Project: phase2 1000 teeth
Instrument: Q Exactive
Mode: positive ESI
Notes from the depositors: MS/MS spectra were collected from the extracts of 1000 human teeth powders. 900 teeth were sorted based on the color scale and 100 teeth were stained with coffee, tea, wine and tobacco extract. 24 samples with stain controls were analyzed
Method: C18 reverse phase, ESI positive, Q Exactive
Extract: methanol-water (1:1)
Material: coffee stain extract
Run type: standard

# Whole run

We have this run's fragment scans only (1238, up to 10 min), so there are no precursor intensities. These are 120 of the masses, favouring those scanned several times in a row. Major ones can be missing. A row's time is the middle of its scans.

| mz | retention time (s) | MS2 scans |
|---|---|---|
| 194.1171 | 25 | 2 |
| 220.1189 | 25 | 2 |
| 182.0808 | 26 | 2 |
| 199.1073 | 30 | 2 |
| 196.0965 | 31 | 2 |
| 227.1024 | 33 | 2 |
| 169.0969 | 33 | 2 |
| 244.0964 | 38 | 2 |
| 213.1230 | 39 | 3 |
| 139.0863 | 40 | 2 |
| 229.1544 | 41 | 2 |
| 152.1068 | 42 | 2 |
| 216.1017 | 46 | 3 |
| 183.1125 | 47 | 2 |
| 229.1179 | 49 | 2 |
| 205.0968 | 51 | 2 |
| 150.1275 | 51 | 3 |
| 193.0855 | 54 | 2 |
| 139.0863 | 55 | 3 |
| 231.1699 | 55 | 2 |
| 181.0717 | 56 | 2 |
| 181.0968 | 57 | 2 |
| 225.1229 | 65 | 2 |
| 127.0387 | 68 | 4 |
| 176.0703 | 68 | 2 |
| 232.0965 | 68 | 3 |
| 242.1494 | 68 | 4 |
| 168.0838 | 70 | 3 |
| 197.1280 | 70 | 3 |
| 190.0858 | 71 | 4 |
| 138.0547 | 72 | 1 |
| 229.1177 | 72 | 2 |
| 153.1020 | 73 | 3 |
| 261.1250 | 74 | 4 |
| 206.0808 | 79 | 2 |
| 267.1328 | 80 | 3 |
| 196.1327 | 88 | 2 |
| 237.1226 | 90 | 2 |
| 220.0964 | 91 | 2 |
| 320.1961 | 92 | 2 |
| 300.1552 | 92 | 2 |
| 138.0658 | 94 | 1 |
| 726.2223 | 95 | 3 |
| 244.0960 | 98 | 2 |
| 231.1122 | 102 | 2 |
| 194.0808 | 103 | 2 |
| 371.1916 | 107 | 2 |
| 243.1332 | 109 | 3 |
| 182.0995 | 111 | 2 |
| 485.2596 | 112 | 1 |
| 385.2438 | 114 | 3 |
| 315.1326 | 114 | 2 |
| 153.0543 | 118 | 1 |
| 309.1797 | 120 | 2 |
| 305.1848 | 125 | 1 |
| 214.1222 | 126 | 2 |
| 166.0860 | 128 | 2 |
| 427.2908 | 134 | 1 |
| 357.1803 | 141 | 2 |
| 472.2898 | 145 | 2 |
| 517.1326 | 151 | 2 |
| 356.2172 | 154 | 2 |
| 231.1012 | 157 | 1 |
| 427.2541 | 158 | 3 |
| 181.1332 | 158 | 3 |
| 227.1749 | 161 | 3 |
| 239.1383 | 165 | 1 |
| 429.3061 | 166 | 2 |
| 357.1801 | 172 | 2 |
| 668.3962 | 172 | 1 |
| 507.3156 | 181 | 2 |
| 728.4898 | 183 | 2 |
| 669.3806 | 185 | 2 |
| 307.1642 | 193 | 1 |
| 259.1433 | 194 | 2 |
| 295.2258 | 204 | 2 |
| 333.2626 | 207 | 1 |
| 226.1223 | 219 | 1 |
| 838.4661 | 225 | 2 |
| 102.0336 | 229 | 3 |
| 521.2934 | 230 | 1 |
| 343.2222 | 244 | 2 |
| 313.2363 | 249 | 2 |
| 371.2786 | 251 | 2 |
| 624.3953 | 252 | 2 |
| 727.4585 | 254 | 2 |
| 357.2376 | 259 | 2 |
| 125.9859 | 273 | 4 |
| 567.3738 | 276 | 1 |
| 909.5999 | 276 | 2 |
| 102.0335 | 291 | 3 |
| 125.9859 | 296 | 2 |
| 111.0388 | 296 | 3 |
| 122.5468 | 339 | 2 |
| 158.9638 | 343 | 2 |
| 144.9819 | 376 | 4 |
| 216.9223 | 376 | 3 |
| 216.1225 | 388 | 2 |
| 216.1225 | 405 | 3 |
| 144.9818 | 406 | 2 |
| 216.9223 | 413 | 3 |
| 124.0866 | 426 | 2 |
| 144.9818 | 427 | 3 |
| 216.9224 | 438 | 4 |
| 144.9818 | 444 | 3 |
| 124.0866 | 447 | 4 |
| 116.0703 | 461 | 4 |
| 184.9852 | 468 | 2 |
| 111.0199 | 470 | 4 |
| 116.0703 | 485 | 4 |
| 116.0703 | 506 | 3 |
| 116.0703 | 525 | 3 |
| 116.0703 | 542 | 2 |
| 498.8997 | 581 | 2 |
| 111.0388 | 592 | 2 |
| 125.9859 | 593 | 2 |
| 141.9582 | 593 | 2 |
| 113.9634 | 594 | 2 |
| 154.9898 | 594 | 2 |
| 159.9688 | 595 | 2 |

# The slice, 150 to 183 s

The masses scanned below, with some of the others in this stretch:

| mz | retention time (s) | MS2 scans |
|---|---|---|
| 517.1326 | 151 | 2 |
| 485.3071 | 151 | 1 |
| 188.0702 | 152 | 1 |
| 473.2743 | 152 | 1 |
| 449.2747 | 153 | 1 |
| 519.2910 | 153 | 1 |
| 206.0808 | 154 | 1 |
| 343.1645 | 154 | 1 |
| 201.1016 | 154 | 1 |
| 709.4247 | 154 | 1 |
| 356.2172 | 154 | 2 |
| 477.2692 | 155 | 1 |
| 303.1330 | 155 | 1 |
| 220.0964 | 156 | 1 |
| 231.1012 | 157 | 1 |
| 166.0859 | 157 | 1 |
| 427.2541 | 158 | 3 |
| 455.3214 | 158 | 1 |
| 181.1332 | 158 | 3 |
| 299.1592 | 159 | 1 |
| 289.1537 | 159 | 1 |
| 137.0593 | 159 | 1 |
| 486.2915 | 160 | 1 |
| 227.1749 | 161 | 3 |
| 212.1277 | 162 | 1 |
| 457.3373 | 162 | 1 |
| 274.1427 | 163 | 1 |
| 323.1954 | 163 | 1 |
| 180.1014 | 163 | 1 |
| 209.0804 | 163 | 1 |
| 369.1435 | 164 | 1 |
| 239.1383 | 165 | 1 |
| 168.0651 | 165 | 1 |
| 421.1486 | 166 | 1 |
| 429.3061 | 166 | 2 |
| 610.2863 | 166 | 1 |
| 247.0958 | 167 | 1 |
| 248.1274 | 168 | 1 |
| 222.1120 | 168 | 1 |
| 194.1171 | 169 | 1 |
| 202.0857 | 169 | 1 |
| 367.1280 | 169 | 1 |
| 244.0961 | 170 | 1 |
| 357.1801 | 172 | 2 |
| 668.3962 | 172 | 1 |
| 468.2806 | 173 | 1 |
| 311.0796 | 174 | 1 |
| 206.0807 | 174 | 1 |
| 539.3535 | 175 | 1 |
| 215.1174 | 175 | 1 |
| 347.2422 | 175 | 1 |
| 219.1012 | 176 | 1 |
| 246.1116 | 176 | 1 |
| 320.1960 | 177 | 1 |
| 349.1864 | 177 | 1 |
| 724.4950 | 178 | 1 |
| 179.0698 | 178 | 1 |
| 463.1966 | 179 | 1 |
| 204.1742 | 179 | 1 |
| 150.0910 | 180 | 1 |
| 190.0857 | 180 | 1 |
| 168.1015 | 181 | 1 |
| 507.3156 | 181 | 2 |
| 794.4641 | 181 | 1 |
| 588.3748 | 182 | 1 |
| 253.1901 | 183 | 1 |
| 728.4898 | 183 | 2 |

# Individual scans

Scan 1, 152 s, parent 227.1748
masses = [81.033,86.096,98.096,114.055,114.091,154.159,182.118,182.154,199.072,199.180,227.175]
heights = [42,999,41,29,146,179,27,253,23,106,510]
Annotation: Tentatively Cyclo(L-leucyl-leucyl), CC(C)CC1NC(=O)C(CC(C)C)NC1=O or a related isomer (C12H22N2O2, [M+H]+). (p = 0.50). Class: Carboxylic acids and derivatives.
Peaks: m/z 81.033 C5H5O+ | m/z 86.096 C5H12N+ | m/z 98.096 C6H12N+ | m/z 114.091 C6H12NO+ | m/z 154.159 C10H20N+ | m/z 182.154 C11H20NO+ | m/z 199.180 C11H23N2O+ | m/z 227.175 precursor

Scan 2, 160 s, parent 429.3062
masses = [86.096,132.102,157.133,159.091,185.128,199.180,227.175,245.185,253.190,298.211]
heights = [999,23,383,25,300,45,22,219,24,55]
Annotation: C21H41N4O5+; most likely C21H40N4O5 as [M+H]+. No structure assigned. (p = 0.98). Class: Polypeptides.
Peaks: m/z 86.096 C5H12N+ | m/z 157.133 C8H17N2O+ | m/z 185.128 C9H17N2O2+ | m/z 199.180 C11H23N2O+ | m/z 245.185 C12H25N2O3+ | m/z 298.211 C15H28N3O3+

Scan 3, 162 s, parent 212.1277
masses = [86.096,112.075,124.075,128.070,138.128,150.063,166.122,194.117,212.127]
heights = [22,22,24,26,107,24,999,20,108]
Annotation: C11H18NO3+; most likely C11H17NO3 as [M+H]+. No structure assigned. (p = 0.96).
Peaks: m/z 138.128 C9H16N+ | m/z 166.122 C10H16NO+ | m/z 212.127 precursor

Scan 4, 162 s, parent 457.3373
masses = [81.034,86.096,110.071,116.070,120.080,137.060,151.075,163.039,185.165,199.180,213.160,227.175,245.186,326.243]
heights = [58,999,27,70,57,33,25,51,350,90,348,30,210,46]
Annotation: C23H45N4O5+; most likely C23H44N4O5 as [M+H]+. No structure assigned. (p = 0.96).
Peaks: m/z 81.034 C5H5O+ | m/z 86.096 C5H12N+ | m/z 116.070 C5H10NO2+ | m/z 120.080 C8H10N+ | m/z 163.039 C9H7O3+ | m/z 185.165 C10H21N2O+ | m/z 199.180 C11H23N2O+ | m/z 213.160 C11H21N2O2+ | m/z 245.186 C12H25N2O3+ | m/z 326.243 C17H32N3O3+

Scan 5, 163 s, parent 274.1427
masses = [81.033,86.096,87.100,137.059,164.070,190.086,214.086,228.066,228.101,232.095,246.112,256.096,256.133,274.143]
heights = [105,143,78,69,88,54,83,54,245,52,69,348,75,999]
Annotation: C16H20NO3+; most likely C16H19NO3 as [M+H]+. No structure assigned. (p = 0.79).
Peaks: m/z 81.033 C5H5O+ | m/z 86.096 C5H12N+ | m/z 137.059 C8H9O2+ | m/z 164.070 C9H10NO2+ | m/z 190.086 C11H12NO2+ | m/z 214.086 C13H12NO2+ | m/z 228.101 C14H14NO2+ | m/z 232.095 C13H14NO3+ | m/z 246.112 C14H16NO3+ | m/z 256.133 C16H18NO2+ | m/z 274.143 precursor
Possible structures for C16H19NO3 [M+H]+ (probability): 14% 8-Demethylmaritidine, COc1cc2c(cc1O)CN1CCC23C=CC(O)CC13 | 6% OC1CCCC2N3CCC12c1cc2c(cc1C3)OCO2 | 3% OC1CCC23CCN(Cc4cc5c(cc42)OCO5)C3C1 | 77% other

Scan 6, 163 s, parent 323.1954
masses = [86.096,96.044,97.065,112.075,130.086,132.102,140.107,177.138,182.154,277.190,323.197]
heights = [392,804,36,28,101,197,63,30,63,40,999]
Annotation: Composition C17H27N2O4+; not identified further. (p = 0.98).
Peaks: m/z 86.096 C5H12N+ | m/z 96.044 C5H6NO+ | m/z 97.065 C6H9O+ | m/z 130.086 C6H12NO2+ | m/z 132.102 C6H14NO2+ | m/z 140.107 C8H14NO+ | m/z 182.154 C11H20NO+ | m/z 277.190 C16H25N2O2+ | m/z 323.197 precursor

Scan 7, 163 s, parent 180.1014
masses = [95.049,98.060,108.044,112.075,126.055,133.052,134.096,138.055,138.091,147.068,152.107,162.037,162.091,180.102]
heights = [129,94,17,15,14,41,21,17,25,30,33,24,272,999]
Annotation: C10H14NO2+; most likely C10H13NO2 as [M+H]+. No structure assigned. (p = 0.73).
Peaks: m/z 95.049 C6H7O+ | m/z 98.060 C5H8NO+ | m/z 108.044 C6H6NO+ | m/z 112.075 C6H10NO+ | m/z 126.055 C6H8NO2+ | m/z 133.052 C8H7NO+• | m/z 134.096 C9H12N+ | m/z 138.055 C7H8NO2+ | m/z 138.091 C8H12NO+ | m/z 147.068 C9H9NO+• | m/z 152.107 C9H14NO+ | m/z 162.091 C10H12NO+ | m/z 180.102 precursor

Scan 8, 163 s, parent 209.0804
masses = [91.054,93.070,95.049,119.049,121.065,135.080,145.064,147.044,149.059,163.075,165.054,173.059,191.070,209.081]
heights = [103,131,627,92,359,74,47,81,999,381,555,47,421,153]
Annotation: Composition C11H13O4+; not identified further. (p = 1.00).
Peaks: m/z 91.054 C7H7+ | m/z 93.070 C7H9+ | m/z 95.049 C6H7O+ | m/z 119.049 C8H7O+ | m/z 121.065 C8H9O+ | m/z 135.080 C9H11O+ | m/z 145.064 C10H9O+ | m/z 147.044 C9H7O2+ | m/z 149.059 C9H9O2+ | m/z 163.075 C10H11O2+ | m/z 165.054 C9H9O3+ | m/z 173.059 C11H9O2+ | m/z 191.070 C11H11O3+ | m/z 209.081 precursor

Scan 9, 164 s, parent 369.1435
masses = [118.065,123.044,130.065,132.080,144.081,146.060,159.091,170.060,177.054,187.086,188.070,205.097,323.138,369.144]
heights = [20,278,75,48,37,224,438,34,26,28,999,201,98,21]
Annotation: C20H21N2O5+; most likely C20H20N2O5 as [M+H]+. No structure assigned. (p = 1.00).
Peaks: m/z 123.044 C7H7O2+ | m/z 130.065 C9H8N+ | m/z 132.080 C9H10N+ | m/z 146.060 C9H8NO+ | m/z 159.091 C10H11N2+ | m/z 188.070 C11H10NO2+ | m/z 205.097 C11H13N2O2+ | m/z 323.138 C19H19N2O3+ | m/z 369.144 precursor
Possible structures for C20H20N2O5 [M+H]+ (probability): 20% O=C(CCc1ccc(O)c(O)c1)NC(Cc1c[nH]c2ccccc12)C(=O)O (in silico) | 80% other

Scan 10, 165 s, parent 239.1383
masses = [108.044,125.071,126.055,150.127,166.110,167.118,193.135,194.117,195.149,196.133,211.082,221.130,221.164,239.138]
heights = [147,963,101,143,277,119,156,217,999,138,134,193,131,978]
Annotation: C12H19N2O3+; most likely C12H18N2O3 as [M+H]+. No structure assigned. (p = 0.85).
Peaks: m/z 108.044 C6H6NO+ | m/z 125.071 C6H9N2O+ | m/z 126.055 C6H8NO2+ | m/z 150.127 C10H16N+ | m/z 166.110 C9H14N2O+• | m/z 167.118 C9H15N2O+ | m/z 194.117 C11H16NO2+ | m/z 195.149 C11H19N2O+ | m/z 196.133 C11H18NO2+ | m/z 239.138 precursor

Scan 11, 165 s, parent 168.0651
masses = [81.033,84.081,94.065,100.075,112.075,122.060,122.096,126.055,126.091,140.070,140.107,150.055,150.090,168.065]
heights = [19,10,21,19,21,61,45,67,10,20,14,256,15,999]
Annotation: C8H10NO3+; most likely C8H9NO3 as [M+H]+. No structure assigned. (p = 0.94).
Peaks: m/z 81.033 C5H5O+ | m/z 84.081 C5H10N+ | m/z 94.065 C6H8N+ | m/z 112.075 C6H10NO+ | m/z 122.060 C7H8NO+ | m/z 126.055 C6H8NO2+ | m/z 140.070 C7H10NO2+ | m/z 150.055 C8H8NO2+ | m/z 168.065 precursor

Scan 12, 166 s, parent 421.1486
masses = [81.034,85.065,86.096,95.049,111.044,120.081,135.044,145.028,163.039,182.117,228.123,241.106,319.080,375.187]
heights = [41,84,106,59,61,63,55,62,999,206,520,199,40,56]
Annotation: By mass alone: 120.081 C8H10N+, 111.044 C6H7O2+, 95.049 C6H7O+, 86.096 C5H12N+, 85.065 C5H9O+.

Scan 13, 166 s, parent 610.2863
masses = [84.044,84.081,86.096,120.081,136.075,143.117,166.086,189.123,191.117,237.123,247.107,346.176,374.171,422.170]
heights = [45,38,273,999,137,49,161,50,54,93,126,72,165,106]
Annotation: Best ion formula, uncertain: C31H40N5O8+. (p = 0.84).
Peaks: m/z 84.044 C4H6NO+ | m/z 86.096 C5H12N+ | m/z 120.081 C8H10N+ | m/z 136.075 C8H10NO+ | m/z 143.117 C7H15N2O+ | m/z 166.086 C9H12NO2+ | m/z 189.123 C8H17N2O3+ | m/z 191.117 C11H15N2O+ | m/z 237.123 C12H17N2O3+ | m/z 247.107 C13H15N2O3+ | m/z 346.176 C18H24N3O4+ | m/z 374.171 C19H24N3O5+ | m/z 422.170 C23H24N3O5+

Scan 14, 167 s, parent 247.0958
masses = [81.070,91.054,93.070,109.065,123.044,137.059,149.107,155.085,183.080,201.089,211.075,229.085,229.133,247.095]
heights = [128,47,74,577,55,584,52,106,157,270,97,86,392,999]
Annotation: C14H15O4+; most likely C14H14O4 as [M+H]+. No structure assigned. (p = 0.79).
Peaks: m/z 81.070 C6H9+ | m/z 91.054 C7H7+ | m/z 93.070 C7H9+ | m/z 109.065 C7H9O+ | m/z 123.044 C7H7O2+ | m/z 137.059 C8H9O2+ | m/z 155.085 C12H11+ | m/z 183.080 C13H11O+ | m/z 211.075 C14H11O2+ | m/z 229.085 C14H13O3+ | m/z 247.095 precursor

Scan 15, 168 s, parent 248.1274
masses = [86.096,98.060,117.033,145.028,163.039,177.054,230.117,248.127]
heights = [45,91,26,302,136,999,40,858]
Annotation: Composition C14H18NO3+; not identified further. (p = 1.00).
Peaks: m/z 86.096 C5H12N+ | m/z 98.060 C5H8NO+ | m/z 145.028 C9H5O2+ | m/z 163.039 C9H7O3+ | m/z 177.054 C10H9O3+ | m/z 248.127 precursor

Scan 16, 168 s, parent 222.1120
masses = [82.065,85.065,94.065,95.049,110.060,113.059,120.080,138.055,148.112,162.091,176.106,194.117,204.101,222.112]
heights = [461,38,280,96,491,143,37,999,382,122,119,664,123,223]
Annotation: Appears at about the same time as scan 10, and the two masses fit one molecule, C12H18N2O3, as [M+H]+ there and [M+H-NH3]+ here. The ion is then C12H16NO3+.
Peaks: m/z 82.065 C5H8N+ | m/z 94.065 C6H8N+ | m/z 95.049 C6H7O+ | m/z 110.060 C6H8NO+ | m/z 113.059 C6H9O2+ | m/z 138.055 C7H8NO2+ | m/z 148.112 C10H14N+ | m/z 162.091 C10H12NO+ | m/z 176.106 C11H14NO+ | m/z 194.117 C11H16NO2+ | m/z 204.101 C12H14NO2+ | m/z 222.112 precursor
Possible structures for C12H15NO3 [M+H]+ (probability): 42% CCC(C)C1C(=O)OCc2ccc(C=O)n21 | 3% Cc1ccc(C=O)n1C1C(=O)OC(C)C1C (in silico) | 55% other

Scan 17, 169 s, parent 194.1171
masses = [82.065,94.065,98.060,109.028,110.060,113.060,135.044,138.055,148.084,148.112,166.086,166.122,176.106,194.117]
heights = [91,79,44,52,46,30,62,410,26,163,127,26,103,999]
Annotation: Composition C11H16NO2+; not identified further. May be an in-source fragment. (p = 1.00).
Peaks: m/z 82.065 C5H8N+ | m/z 94.065 C6H8N+ | m/z 98.060 C5H8NO+ | m/z 109.028 C6H5O2+ | m/z 110.060 C6H8NO+ | m/z 113.060 C6H9O2+ | m/z 135.044 C8H7O2+ | m/z 138.055 C7H8NO2+ | m/z 148.112 C10H14N+ | m/z 166.086 C9H12NO2+ | m/z 166.122 C10H16NO+ | m/z 176.106 C11H14NO+ | m/z 194.117 precursor

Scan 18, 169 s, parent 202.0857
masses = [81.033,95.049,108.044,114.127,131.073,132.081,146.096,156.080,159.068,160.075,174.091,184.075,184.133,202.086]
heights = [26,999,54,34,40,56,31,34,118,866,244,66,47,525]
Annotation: Composition C12H12NO2+; not identified further. (p = 0.99).
Peaks: m/z 95.049 C6H7O+ | m/z 108.044 C6H6NO+ | m/z 132.081 C9H10N+ | m/z 159.068 C10H9NO+• | m/z 160.075 C10H10NO+ | m/z 174.091 C11H12NO+ | m/z 184.075 C12H10NO+ | m/z 202.086 precursor

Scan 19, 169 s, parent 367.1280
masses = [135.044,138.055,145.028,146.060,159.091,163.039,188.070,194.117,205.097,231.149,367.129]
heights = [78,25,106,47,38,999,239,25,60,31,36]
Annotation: N-Caffeoyltryptophan, C20H18N2O5, [M+H]+, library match (level 2). SMILES O=C(C=Cc1ccc(O)c(O)c1)NC(Cc1c[nH]c2ccccc12)C(=O)O.
Peaks: m/z 135.044 C8H7O2+ (*C=Cc1ccc(O)c(O)c1) | m/z 145.028 C9H5O2+ | m/z 146.060 C9H8NO+ | m/z 159.091 C10H11N2+ tryptophan immonium | m/z 163.039 C9H7O3+ caffeoyl acylium | m/z 188.070 C11H10NO2+ (*C(Cc1c[nH]c2ccccc12)C(=O)O) | m/z 205.097 C11H13N2O2+ (*NC(Cc1c[nH]c2ccccc12)C(=O)O) | m/z 367.129 precursor

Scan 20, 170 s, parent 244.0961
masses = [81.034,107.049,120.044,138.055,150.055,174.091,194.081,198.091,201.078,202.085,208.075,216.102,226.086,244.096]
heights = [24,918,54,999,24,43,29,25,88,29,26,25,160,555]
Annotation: C14H14NO3+; most likely C14H13NO3 as [M+H]+. No structure assigned. (p = 0.99). Class: Benzene and substituted derivatives.
Peaks: m/z 107.049 C7H7O+ | m/z 120.044 C7H6NO+ | m/z 138.055 C7H8NO2+ | m/z 174.091 C11H12NO+ | m/z 226.086 C14H12NO2+ | m/z 244.096 precursor

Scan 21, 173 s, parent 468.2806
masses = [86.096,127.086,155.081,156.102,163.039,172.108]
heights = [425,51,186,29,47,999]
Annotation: Best ion formula, uncertain: C22H38N5O6+. (p = 0.67).
Peaks: m/z 86.096 C5H12N+ | m/z 127.086 C6H11N2O+ | m/z 155.081 C7H11N2O2+ | m/z 163.039 C9H7O3+ | m/z 172.108 C7H14N3O2+

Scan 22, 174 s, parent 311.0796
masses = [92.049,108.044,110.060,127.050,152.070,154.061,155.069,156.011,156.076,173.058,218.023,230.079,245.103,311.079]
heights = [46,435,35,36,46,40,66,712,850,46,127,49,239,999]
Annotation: Neutral formula C12H14N4O4S ([M+H]+); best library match Sulfadimethoxine, SMILES COc1cc(NS(=O)(=O)c2ccc(N)cc2)nc(OC)n1.
Peaks: m/z 92.049 C6H6N+ (*c1ccc(N)cc1) | m/z 108.044 C6H6NO+ | m/z 110.060 C6H8NO+ | m/z 127.050 C5H7N2O2+ | m/z 154.061 C6H8N3O2+ (*Nc1cc(OC)nc(OC)n1) | m/z 156.011 C6H6NO2S+ (*S(=O)(=O)c1ccc(N)cc1) | m/z 156.076 C6H10N3O2+ (*Nc1cc(OC)nc(OC)n1) | m/z 218.023 C6H8N3O4S+ (*S(=O)(=O)Nc1cc(OC)nc(OC)n1) | m/z 245.103 C12H13N4O2+ | m/z 311.079 precursor

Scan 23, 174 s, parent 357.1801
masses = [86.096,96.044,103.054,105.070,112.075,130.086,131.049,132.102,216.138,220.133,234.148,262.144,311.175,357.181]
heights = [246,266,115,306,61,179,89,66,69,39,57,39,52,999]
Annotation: Best ion formula, uncertain: C20H25N2O4+. A better scan would help confirm this. (p = 0.80).
Peaks: m/z 86.096 C5H12N+ | m/z 96.044 C5H6NO+ | m/z 103.054 C8H7+ | m/z 105.070 C8H9+ | m/z 112.075 C6H10NO+ | m/z 130.086 C6H12NO2+ | m/z 131.049 C9H7O+ | m/z 132.102 C6H14NO2+ | m/z 216.138 C14H18NO+ | m/z 220.133 C13H18NO2+ | m/z 234.148 C14H20NO2+ | m/z 262.144 C15H20NO3+ | m/z 311.175 C19H23N2O2+ | m/z 357.181 precursor

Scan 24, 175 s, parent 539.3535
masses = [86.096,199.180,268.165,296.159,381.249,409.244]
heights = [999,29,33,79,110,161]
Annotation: By mass alone: 86.096 C5H12N+. Possible markers: 86.096 (leucine or isoleucine immonium).

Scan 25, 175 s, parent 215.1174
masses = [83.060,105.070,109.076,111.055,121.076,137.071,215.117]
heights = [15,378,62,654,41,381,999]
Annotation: Composition C13H15N2O+; not identified further. (p = 0.99).
Peaks: m/z 105.070 C8H9+ | m/z 109.076 C6H9N2+ | m/z 111.055 C5H7N2O+ | m/z 121.076 C7H9N2+ | m/z 137.071 C7H9N2O+ | m/z 215.117 precursor

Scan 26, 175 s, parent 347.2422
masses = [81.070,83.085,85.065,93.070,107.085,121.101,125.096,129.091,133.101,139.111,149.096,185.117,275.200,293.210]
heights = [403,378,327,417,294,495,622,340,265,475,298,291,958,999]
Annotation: C18H35O6+; most likely C18H34O6 as [M+H]+. No structure assigned. (p = 0.96).
Peaks: m/z 81.070 C6H9+ | m/z 83.085 C6H11+ | m/z 85.065 C5H9O+ | m/z 93.070 C7H9+ | m/z 107.085 C8H11+ | m/z 121.101 C9H13+ | m/z 125.096 C8H13O+ | m/z 129.091 C7H13O2+ | m/z 133.101 C10H13+ | m/z 139.111 C9H15O+ | m/z 149.096 C10H13O+ | m/z 185.117 C10H17O3+ | m/z 275.200 C18H27O2+ | m/z 293.210 C18H29O3+

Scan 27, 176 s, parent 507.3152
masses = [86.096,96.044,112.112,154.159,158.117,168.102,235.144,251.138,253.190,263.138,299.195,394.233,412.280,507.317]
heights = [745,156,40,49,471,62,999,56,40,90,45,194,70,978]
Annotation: Best ion formula, uncertain: C26H43N4O6+. (p = 0.65).
Peaks: m/z 86.096 C5H12N+ | m/z 96.044 C5H6NO+ | m/z 154.159 C10H20N+ | m/z 158.117 C8H16NO2+ | m/z 168.102 C9H14NO2+ | m/z 235.144 C13H19N2O2+ | m/z 251.138 C13H19N2O3+ | m/z 253.190 C14H25N2O2+ | m/z 263.138 C14H19N2O3+ | m/z 299.195 C15H27N2O4+ | m/z 394.233 C20H32N3O5+ | m/z 412.280 C21H38N3O5+ | m/z 507.317 precursor

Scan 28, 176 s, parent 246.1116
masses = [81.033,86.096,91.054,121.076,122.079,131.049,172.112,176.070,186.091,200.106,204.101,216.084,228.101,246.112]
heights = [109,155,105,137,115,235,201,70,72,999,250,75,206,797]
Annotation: Composition C14H16NO3+; not identified further. (p = 0.99).
Peaks: m/z 81.033 C5H5O+ | m/z 91.054 C7H7+ | m/z 131.049 C9H7O+ | m/z 172.112 C12H14N+ | m/z 176.070 C10H10NO2+ | m/z 186.091 C12H12NO+ | m/z 200.106 C13H14NO+ | m/z 204.101 C12H14NO2+ | m/z 228.101 C14H14NO2+ | m/z 246.112 precursor

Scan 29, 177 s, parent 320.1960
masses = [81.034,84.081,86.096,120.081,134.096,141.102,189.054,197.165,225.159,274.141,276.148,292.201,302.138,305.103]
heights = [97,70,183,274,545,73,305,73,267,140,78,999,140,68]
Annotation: Best ion formula, uncertain: C17H26N3O3+. (p = 0.73).
Peaks: m/z 81.034 C5H5O+ | m/z 84.081 C5H10N+ | m/z 86.096 C5H12N+ | m/z 120.081 C8H10N+ | m/z 134.096 C9H12N+ | m/z 141.102 C7H13N2O+ | m/z 189.054 C11H9O3+ | m/z 197.165 C11H21N2O+ | m/z 225.159 C12H21N2O2+ | m/z 292.201 C16H26N3O2+

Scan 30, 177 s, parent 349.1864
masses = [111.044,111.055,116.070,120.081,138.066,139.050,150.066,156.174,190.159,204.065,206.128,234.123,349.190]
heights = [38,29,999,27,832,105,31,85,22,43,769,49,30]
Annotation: C17H25N4O4+; most likely C17H24N4O4 as [M+H]+. No structure assigned. (p = 0.93).
Peaks: m/z 116.070 C5H10NO2+ | m/z 138.066 C6H8N3O+ | m/z 139.050 C6H7N2O2+ | m/z 204.065 C11H10NO3+ | m/z 206.128 C11H16N3O+ | m/z 234.123 C12H16N3O2+ | m/z 349.190 precursor

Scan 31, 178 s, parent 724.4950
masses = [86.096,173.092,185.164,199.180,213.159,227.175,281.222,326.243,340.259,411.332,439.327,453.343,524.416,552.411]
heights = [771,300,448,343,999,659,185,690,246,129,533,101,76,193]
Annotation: C36H66N7O8+; most likely C36H65N7O8 as [M+H]+. No structure assigned. (p = 0.97).
Peaks: m/z 86.096 C5H12N+ | m/z 173.092 C7H13N2O3+ | m/z 185.164 C10H21N2O+ | m/z 199.180 C11H23N2O+ | m/z 213.159 C11H21N2O2+ | m/z 227.175 C12H23N2O2+ | m/z 281.222 C16H29N2O2+ | m/z 326.243 C17H32N3O3+ | m/z 340.259 C18H34N3O3+ | m/z 411.332 C22H43N4O3+ | m/z 552.411 C29H54N5O5+

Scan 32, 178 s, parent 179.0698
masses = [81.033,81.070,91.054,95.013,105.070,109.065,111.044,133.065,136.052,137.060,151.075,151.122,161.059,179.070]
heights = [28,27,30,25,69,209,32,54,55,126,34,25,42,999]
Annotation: C10H11O3+; most likely C10H10O3 as [M+H]+. No structure assigned. (p = 0.74).
Peaks: m/z 81.033 C5H5O+ | m/z 81.070 C6H9+ | m/z 91.054 C7H7+ | m/z 95.013 C5H3O2+ | m/z 105.070 C8H9+ | m/z 109.065 C7H9O+ | m/z 111.044 C6H7O2+ | m/z 133.065 C9H9O+ | m/z 136.052 C8H8O2+• | m/z 137.060 C8H9O2+ | m/z 151.075 C9H11O2+ | m/z 161.059 C10H9O2+ | m/z 179.070 precursor

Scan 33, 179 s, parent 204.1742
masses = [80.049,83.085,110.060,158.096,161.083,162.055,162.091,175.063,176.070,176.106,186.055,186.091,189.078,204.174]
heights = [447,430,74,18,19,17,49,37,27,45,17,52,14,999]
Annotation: Composition C14H22N+; not identified further. (p = 0.98).
Peaks: m/z 80.049 C5H6N+ | m/z 83.085 C6H11+ | m/z 204.174 precursor
Possible structures for C14H22N [M]+ (probability): 10% CC(C)=CCCC(C)C[n+]1ccccc1 (in silico) | 90% other

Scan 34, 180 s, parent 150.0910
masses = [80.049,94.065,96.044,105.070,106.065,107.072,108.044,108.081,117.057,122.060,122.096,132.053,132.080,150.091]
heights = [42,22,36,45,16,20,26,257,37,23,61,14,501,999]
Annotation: Composition C9H12NO+; not identified further. (p = 1.00).
Peaks: m/z 80.049 C5H6N+ | m/z 94.065 C6H8N+ | m/z 96.044 C5H6NO+ | m/z 105.070 C8H9+ | m/z 108.044 C6H6NO+ | m/z 108.081 C7H10N+ | m/z 122.060 C7H8NO+ | m/z 122.096 C8H12N+ | m/z 132.080 C9H10N+ | m/z 150.091 precursor

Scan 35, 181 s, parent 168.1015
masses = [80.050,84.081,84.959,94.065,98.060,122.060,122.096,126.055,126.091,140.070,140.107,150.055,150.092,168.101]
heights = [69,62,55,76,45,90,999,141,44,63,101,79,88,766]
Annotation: Composition C9H14NO2+; not identified further. (p = 0.98).
Peaks: m/z 80.050 C5H6N+ | m/z 84.081 C5H10N+ | m/z 94.065 C6H8N+ | m/z 98.060 C5H8NO+ | m/z 122.060 C7H8NO+ | m/z 122.096 C8H12N+ | m/z 126.055 C6H8NO2+ | m/z 126.091 C7H12NO+ | m/z 140.070 C7H10NO2+ | m/z 140.107 C8H14NO+ | m/z 150.092 C9H12NO+ | m/z 168.101 precursor

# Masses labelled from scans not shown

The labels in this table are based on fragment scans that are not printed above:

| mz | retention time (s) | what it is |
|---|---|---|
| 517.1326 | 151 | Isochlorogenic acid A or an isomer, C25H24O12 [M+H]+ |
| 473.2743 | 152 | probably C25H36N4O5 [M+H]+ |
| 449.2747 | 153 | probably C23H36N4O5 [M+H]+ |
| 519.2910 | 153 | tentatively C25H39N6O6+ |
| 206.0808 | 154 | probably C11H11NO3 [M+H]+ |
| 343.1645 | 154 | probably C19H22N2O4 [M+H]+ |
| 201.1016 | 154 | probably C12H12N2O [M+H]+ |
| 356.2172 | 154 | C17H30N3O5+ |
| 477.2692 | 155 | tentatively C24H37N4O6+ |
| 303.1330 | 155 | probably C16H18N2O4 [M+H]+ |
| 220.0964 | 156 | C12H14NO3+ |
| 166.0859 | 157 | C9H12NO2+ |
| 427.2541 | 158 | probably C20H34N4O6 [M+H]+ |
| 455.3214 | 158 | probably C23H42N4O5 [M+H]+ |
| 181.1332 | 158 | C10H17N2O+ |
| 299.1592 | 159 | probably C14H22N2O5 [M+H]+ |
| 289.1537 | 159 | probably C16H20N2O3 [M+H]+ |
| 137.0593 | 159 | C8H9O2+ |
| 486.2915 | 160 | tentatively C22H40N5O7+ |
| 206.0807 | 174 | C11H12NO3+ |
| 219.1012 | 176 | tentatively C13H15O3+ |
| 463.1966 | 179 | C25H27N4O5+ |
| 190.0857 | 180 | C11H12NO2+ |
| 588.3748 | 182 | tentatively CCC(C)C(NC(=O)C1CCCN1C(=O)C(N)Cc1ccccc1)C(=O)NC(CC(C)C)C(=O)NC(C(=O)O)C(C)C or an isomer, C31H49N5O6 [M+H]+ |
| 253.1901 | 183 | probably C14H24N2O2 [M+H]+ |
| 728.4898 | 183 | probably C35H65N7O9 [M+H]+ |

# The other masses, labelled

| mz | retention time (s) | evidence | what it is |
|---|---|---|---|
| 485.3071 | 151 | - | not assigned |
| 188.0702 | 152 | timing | probably [M+H-H2O]+ of the molecule that gives 206.0808 (C11H11NO3) |
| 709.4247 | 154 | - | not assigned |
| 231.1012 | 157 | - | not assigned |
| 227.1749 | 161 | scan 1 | tentatively Cyclo(L-leucyl-leucyl) or an isomer, C12H22N2O2 [M+H]+ |
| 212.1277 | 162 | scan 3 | probably C11H17NO3 [M+H]+ |
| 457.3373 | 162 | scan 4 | probably C23H44N4O5 [M+H]+ |
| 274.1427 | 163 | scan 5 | probably C16H19NO3 [M+H]+ |
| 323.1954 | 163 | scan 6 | C17H27N2O4+ |
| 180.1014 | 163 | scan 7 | probably C10H13NO2 [M+H]+ |
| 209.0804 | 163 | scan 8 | C11H13O4+ |
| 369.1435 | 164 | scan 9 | probably C20H20N2O5 [M+H]+ |
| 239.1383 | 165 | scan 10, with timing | probably [M+NH4]+ of the molecule that gives 222.1120 (C12H15NO3) |
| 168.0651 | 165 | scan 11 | probably C8H9NO3 [M+H]+ |
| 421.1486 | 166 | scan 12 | not assigned |
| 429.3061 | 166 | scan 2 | probably C21H40N4O5 [M+H]+ |
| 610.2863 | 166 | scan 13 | tentatively C31H40N5O8+ |
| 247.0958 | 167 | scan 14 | probably C14H14O4 [M+H]+ |
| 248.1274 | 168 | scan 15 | C14H18NO3+ |
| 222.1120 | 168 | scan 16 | probably C12H15NO3 [M+H]+ |
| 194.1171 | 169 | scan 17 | C11H16NO2+ |
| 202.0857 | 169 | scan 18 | C12H12NO2+ |
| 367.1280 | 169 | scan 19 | putatively N-Caffeoyltryptophan, C20H18N2O5 [M+H]+ |
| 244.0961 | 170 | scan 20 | probably C14H13NO3 [M+H]+ |
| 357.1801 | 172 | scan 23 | tentatively C20H25N2O4+ |
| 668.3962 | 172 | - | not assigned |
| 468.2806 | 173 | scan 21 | tentatively C22H38N5O6+ |
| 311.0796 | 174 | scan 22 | putatively Sulfadimethoxine, C12H14N4O4S [M+H]+, often an added standard |
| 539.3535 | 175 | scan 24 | not assigned |
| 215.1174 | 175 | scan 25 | C13H15N2O+ |
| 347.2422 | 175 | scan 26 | probably C18H34O6 [M+H]+ |
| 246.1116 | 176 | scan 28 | C14H16NO3+ |
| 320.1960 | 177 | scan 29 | tentatively C17H26N3O3+ |
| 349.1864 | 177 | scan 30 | probably C17H24N4O4 [M+H]+ |
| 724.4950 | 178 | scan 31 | probably C36H65N7O8 [M+H]+ |
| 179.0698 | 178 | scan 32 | probably C10H10O3 [M+H]+ |
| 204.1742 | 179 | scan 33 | C14H22N+ |
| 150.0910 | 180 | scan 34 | C9H12NO+ |
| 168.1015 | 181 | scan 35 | C9H14NO2+ |
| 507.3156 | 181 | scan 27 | tentatively C26H43N4O6+ |
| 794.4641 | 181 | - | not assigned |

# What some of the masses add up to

- At 154 s, 2 masses probably come from one molecule, C11H11NO3: 206.0808 [M+H]+ and 188.0702 [M+H-H2O]+.
- At 168 s, 2 masses probably come from one molecule, C12H15NO3: 222.1120 [M+H]+ and 239.1383 [M+NH4]+.